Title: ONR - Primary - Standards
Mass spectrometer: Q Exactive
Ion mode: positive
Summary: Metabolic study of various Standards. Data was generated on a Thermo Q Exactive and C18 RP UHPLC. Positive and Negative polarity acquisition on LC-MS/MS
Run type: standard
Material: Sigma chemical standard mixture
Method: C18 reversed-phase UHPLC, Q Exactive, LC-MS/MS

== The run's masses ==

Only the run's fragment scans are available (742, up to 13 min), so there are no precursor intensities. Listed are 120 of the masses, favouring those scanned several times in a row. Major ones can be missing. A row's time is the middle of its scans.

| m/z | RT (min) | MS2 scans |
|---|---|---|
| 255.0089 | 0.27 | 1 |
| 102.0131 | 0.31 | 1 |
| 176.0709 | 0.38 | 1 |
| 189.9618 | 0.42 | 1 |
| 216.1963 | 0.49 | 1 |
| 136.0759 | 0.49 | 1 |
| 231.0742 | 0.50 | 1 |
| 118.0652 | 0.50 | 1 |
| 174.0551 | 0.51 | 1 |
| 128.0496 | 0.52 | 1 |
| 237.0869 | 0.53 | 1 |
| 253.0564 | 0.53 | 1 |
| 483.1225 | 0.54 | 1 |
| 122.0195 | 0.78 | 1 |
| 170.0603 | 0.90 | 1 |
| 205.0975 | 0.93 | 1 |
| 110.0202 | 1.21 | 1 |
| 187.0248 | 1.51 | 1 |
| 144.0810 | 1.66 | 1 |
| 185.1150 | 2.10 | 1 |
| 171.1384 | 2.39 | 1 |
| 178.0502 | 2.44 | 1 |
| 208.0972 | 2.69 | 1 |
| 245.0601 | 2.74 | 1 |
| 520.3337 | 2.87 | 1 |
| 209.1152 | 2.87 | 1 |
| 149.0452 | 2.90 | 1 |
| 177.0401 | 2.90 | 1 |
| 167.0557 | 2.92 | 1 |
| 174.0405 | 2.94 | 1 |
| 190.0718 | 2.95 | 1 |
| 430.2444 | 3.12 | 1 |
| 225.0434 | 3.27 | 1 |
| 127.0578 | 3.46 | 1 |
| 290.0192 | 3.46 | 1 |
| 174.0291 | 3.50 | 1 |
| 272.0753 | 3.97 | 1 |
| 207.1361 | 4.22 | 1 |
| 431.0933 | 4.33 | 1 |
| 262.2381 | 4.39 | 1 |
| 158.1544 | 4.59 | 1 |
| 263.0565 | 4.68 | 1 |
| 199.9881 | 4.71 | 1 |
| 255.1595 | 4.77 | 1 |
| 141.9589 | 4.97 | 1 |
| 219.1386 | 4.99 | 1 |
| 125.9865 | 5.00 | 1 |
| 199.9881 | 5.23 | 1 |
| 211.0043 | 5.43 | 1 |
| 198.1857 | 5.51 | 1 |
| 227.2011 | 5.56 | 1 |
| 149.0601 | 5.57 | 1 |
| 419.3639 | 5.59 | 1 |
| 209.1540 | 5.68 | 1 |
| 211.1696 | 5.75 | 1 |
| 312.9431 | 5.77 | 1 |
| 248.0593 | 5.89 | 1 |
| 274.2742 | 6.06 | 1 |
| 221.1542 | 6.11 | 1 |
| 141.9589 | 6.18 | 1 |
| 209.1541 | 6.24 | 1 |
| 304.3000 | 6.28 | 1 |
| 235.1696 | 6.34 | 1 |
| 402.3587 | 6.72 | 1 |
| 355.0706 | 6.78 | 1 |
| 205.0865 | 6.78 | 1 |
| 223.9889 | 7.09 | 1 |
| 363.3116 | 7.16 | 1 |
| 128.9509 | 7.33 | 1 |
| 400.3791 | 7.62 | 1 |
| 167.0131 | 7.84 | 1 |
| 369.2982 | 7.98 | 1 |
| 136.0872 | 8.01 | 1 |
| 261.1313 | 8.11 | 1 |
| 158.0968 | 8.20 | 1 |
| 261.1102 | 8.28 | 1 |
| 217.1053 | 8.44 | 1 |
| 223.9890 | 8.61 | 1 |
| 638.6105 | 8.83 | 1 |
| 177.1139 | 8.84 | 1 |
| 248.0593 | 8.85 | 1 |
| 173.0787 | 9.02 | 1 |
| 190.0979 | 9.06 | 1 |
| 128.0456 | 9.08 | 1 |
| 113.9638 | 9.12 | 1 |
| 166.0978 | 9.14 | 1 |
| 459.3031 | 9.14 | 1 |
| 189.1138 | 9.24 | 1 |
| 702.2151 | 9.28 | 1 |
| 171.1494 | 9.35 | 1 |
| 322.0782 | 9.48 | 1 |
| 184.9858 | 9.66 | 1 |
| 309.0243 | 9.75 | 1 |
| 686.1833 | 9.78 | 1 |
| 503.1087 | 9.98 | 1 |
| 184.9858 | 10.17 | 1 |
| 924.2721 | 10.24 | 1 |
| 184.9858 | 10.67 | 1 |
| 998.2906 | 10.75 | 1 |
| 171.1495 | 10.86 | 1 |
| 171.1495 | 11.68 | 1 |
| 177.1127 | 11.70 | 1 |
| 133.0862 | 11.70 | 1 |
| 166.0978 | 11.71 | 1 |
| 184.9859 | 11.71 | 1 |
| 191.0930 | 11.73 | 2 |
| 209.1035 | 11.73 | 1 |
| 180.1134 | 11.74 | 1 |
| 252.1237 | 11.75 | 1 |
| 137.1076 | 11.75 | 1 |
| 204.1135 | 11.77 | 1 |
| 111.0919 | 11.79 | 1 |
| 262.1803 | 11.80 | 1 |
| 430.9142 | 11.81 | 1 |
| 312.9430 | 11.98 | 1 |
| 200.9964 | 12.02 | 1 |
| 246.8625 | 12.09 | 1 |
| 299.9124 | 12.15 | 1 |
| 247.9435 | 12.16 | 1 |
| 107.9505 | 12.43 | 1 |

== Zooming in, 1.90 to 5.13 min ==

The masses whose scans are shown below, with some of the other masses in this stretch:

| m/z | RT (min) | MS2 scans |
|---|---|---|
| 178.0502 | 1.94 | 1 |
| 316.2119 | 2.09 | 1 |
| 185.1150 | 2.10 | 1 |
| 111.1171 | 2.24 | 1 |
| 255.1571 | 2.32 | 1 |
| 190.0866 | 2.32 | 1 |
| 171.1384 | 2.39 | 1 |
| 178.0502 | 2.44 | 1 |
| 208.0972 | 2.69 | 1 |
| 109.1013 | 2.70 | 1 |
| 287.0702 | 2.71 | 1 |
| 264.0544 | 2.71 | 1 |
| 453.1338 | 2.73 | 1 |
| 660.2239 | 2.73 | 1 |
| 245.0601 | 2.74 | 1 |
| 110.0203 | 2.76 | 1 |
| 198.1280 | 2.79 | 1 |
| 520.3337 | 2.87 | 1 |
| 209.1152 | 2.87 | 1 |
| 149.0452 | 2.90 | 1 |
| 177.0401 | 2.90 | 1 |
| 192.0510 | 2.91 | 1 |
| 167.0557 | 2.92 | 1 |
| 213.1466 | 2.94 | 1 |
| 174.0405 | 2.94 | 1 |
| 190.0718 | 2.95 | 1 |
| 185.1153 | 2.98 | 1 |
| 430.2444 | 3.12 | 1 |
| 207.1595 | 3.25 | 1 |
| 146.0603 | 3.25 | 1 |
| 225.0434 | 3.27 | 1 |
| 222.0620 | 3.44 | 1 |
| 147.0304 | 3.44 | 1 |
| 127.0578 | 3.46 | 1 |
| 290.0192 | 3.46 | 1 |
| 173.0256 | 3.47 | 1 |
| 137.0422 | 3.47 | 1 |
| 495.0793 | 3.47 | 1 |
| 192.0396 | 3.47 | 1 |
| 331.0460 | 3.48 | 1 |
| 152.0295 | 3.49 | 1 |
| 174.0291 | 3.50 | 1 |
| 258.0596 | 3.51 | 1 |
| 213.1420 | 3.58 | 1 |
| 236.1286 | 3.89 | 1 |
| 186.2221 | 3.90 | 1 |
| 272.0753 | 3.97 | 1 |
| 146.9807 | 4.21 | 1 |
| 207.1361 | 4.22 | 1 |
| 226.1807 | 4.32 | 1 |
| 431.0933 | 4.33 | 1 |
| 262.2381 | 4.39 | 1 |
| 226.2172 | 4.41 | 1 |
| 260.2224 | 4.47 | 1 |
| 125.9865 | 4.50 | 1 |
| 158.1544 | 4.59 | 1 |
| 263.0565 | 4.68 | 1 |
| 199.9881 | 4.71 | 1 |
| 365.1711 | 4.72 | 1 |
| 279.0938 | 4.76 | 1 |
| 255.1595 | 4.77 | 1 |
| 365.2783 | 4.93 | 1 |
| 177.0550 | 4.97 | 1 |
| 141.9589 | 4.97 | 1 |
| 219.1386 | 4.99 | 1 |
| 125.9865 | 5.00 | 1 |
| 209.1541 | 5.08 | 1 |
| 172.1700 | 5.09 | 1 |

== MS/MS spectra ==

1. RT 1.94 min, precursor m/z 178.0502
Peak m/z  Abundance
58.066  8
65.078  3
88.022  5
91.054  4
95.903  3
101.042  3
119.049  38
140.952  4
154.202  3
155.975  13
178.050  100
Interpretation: Ion formula probably C9H8NO3+. Another ion of the same compound would help confirm this.

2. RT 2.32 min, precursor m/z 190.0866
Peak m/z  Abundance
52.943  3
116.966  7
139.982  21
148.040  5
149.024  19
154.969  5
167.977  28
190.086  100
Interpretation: Reads as inorganic or metal-containing ion.

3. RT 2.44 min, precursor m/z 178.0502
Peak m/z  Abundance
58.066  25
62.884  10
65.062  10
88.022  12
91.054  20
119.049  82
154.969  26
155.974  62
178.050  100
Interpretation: No annotation.

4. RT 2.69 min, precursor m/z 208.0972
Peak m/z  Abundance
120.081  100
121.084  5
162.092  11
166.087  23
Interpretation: Peaks explained: 166.087 C9H12NO2+, 120.081 C8H10N+. [M+H]+ of N-acetylphenylalanine (C11H13NO3); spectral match. CC(=O)NC(Cc1ccccc1)C(=O)O

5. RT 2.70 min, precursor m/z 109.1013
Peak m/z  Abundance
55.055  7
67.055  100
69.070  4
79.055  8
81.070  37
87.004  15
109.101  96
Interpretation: Ion formula C8H13+; adduct and structure open.

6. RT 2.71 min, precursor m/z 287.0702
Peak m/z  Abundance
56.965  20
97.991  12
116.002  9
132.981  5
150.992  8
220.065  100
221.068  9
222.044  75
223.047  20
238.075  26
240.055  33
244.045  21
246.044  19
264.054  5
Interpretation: Reads as calcium adduct ion (CaC13H15N2O3+).

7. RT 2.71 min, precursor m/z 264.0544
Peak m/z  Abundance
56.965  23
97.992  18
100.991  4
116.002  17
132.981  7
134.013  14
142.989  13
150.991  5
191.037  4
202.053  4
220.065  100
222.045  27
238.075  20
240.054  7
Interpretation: Mass differences fit C2H2O to 222.045, CO2 to 220.065.

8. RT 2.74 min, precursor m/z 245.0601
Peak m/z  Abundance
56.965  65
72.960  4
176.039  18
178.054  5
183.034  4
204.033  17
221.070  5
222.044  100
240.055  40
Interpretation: Reads as calcium adduct ion (CaC11H13N2O2+).

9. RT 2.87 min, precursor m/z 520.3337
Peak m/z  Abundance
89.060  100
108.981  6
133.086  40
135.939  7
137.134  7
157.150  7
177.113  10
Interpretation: C22H46O12, seen as [M+NH4]+; assigned to undecaethylene glycol, OCCOCCOCCOCCOCCOCCOCCOCCOCCOCCOCCO. Class: Organooxygen compounds.
Structure candidates for C22H46O12 [M+NH4]+, most likely first:
  undecaethylene glycol, OCCOCCOCCOCCOCCOCCOCCOCCOCCOCCOCCO 0.93
  something else 0.07

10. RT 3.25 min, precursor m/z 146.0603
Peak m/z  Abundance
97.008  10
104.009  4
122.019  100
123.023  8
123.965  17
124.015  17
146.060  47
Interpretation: Ion formula probably C9H8NO+. Much of the strong signal is not assigned to this ion.

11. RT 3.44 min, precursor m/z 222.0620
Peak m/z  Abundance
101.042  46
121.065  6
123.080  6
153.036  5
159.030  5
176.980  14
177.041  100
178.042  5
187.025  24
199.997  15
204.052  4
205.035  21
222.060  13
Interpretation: Assigned product ions: 205.035 C8H13O2S2+, 187.025 C8H11OS2+, 177.041 C7H13OS2+, 123.080 C8H11O+, 121.065 C8H9O+, 101.042 C5H9S+. Ion formula C8H16NO2S2+; adduct and structure open.

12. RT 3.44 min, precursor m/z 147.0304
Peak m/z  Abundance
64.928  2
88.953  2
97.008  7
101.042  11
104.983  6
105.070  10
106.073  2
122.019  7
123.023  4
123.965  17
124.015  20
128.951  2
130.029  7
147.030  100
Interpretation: Mass differences fit C3H6 to 104.983.

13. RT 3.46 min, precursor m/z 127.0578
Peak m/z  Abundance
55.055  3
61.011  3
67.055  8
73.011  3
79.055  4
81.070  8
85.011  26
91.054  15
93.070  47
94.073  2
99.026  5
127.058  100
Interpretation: Fragment formulas: 93.070 C7H9+, 91.054 C7H7+, 85.011 C4H5S+. Ion formula C7H11S+; adduct and structure open.

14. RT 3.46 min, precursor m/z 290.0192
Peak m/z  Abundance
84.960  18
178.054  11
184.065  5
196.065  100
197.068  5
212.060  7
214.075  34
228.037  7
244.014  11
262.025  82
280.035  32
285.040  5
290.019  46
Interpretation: Reads as calcium adduct ion (CaC8H12NO8+).

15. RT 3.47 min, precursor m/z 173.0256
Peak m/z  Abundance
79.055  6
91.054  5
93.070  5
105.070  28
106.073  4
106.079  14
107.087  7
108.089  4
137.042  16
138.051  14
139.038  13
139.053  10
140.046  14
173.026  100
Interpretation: Mass differences fit H2S to 139.038.

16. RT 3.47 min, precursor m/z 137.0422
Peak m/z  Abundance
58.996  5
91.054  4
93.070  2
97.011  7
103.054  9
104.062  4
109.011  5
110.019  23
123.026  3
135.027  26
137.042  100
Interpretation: Mass differences fit C2H4 to 109.011, H2S to 103.054, C6H6 to 58.996. Ion formula C8H9S+; adduct and structure open. Class: Thioethers.

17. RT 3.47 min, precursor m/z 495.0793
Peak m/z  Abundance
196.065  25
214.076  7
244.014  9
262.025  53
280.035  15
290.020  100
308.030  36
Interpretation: Unknown.

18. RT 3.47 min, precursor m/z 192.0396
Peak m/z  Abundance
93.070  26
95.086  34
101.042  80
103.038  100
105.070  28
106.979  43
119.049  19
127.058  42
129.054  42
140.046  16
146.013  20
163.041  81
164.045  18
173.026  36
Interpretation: Unknown.

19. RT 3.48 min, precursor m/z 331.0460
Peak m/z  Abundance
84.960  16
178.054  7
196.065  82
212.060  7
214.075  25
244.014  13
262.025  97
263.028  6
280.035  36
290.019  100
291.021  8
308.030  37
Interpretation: Formula candidates: C13H13N2NaO5P+, score 0.12; C14H13ClN2NaO4+, score 0.08.

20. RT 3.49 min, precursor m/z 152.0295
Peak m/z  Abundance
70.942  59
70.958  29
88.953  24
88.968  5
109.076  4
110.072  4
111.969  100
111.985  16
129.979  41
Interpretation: Reads as inorganic or metal-containing ion.

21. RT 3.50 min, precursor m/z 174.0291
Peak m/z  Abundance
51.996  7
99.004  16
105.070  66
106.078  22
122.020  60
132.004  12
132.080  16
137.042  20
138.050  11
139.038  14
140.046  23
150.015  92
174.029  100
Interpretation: Not annotated.

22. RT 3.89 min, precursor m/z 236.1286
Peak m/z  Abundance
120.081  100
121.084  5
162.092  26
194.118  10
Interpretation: Mass differences fit C2H2O to 194.118. Fragments: 194.118 C11H16NO2+, 162.092 C10H12NO+, 120.081 C8H10N+. [M+H]+ of C13H17NO3, probably ethyl 2-acetamido-3-phenylpropanoate, CCOC(=O)C(Cc1ccccc1)NC(C)=O. Class: Carboxylic acids and derivatives.
Structure candidates for C13H17NO3 [M+H]+, most likely first:
  ethyl 2-acetamido-3-phenylpropanoate, CCOC(=O)C(Cc1ccccc1)NC(C)=O 0.80
  something else 0.20

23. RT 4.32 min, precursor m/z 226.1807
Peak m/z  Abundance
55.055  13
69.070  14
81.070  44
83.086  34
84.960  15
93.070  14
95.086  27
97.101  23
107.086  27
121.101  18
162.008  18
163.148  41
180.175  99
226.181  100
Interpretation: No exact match. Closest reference: FA 13:1;O2 ([M+H-H2O]+ 227.1642), shifted by -0.9840 (+HN -O). Ion formula C13H24NO2+. The formula is firmer than the structure.

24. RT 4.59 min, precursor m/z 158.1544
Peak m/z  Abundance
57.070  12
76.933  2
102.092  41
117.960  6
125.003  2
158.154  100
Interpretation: C9H20NO+; most likely C9H19NO as [M+H]+. No structure assigned.

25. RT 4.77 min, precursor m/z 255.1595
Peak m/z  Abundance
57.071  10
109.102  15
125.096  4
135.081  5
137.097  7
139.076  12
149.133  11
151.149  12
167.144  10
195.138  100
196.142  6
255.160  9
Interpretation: Fragments: 195.138 C12H19O2+, 151.149 C11H19+, 149.133 C11H17+, 139.076 C8H11O2+, 109.102 C8H13+, 57.071 C4H9+. Ion formula C14H23O4+; adduct and structure open.

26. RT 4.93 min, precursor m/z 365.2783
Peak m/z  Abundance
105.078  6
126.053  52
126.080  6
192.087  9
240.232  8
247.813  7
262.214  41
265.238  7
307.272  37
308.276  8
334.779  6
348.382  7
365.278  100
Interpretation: [M+Na]+ of C19H38N2O3: Lauramidopropyl betaine, CCCCCCCCCCCC(=O)NCCC[N+](C)(C)CC(=O)[O-], or an isomer much like it. Class: Carboxylic acids and derivatives.

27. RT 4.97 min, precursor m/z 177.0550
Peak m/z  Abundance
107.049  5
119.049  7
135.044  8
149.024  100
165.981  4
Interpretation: Ion formula C10H9O3+; adduct and structure open.

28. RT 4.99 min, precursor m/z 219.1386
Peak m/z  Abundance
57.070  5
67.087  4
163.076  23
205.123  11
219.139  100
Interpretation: Ion formula C14H19O2+; adduct and structure open.

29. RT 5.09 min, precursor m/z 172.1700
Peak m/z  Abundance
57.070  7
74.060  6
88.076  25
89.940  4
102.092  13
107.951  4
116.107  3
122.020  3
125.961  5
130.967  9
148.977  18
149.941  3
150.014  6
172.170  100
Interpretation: C10H22NO+; most likely C10H21NO as [M+H]+. No structure assigned.
Structure candidates for C10H21NO [M+H]+, most likely first:
  Decanamide, CCCCCCCCCC(N)=O 0.48
  something else 0.52

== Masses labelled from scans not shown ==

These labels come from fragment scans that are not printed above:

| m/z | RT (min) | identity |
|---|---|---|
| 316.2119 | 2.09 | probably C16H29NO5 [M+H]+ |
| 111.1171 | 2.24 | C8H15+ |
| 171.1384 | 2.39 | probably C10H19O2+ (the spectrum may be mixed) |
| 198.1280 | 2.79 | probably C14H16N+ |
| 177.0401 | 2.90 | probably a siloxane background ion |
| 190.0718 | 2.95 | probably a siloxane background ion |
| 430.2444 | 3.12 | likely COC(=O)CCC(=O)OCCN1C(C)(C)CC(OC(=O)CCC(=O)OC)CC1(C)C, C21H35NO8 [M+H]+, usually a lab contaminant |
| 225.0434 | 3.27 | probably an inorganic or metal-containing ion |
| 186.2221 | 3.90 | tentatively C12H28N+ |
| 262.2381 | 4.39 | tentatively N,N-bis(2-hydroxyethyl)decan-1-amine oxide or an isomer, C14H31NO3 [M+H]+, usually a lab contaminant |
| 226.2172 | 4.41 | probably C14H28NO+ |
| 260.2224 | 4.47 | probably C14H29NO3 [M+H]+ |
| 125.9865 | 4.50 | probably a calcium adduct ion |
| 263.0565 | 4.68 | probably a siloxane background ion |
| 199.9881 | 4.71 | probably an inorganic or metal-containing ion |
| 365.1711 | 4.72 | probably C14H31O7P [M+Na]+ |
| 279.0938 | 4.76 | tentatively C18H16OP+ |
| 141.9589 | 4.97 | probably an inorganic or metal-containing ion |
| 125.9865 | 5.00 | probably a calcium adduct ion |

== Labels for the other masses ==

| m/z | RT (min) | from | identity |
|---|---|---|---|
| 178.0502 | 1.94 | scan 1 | tentatively C9H8NO3+ |
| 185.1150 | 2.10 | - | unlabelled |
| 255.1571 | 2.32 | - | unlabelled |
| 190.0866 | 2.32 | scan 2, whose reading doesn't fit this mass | unlabelled |
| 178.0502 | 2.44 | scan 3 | unlabelled |
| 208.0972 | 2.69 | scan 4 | putatively N-acetylphenylalanine, C11H13NO3 [M+H]+ |
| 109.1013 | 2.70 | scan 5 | C8H13+ |
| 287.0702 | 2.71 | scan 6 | probably a calcium adduct ion |
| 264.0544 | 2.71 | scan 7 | unlabelled |
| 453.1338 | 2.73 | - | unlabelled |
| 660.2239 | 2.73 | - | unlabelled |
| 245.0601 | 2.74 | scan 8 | probably a calcium adduct ion |
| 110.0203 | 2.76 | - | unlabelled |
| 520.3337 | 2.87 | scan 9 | undecaethylene glycol, C22H46O12 [M+NH4]+, usually a lab contaminant |
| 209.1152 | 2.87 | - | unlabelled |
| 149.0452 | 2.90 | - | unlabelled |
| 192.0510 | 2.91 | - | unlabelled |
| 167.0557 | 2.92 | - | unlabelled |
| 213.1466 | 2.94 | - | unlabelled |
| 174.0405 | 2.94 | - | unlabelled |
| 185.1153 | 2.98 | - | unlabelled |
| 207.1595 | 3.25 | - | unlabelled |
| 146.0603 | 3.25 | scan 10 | tentatively C9H8NO+ (the spectrum may be mixed) |
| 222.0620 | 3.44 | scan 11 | C8H16NO2S2+ |
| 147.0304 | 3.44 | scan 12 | unlabelled |
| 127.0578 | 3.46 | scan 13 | C7H11S+ |
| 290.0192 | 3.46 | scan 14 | probably a calcium adduct ion |
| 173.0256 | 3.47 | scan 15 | unlabelled |
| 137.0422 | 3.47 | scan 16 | C8H9S+ |
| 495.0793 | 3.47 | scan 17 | unlabelled |
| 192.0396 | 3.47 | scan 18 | unlabelled |
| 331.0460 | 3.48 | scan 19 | unlabelled |
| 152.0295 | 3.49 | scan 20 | probably an inorganic or metal-containing ion |
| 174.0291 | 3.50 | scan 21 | unlabelled |
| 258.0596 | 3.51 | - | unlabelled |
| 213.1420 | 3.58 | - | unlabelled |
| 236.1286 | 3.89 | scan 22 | likely ethyl 2-acetamido-3-phenylpropanoate, C13H17NO3 [M+H]+ |
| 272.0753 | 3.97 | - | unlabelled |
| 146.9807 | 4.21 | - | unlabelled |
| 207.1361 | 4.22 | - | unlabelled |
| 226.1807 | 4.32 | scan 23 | C13H24NO2+ |
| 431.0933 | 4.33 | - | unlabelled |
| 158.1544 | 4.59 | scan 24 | probably C9H19NO [M+H]+ |
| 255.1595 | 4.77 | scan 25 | C14H23O4+ |
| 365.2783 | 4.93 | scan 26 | Lauramidopropyl betaine or an isomer, C19H38N2O3 [M+Na]+, usually a lab contaminant |
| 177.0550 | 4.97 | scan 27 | C10H9O3+ |
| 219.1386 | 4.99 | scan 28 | C14H19O2+ |
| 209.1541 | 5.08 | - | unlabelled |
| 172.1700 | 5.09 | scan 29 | probably C10H21NO [M+H]+ |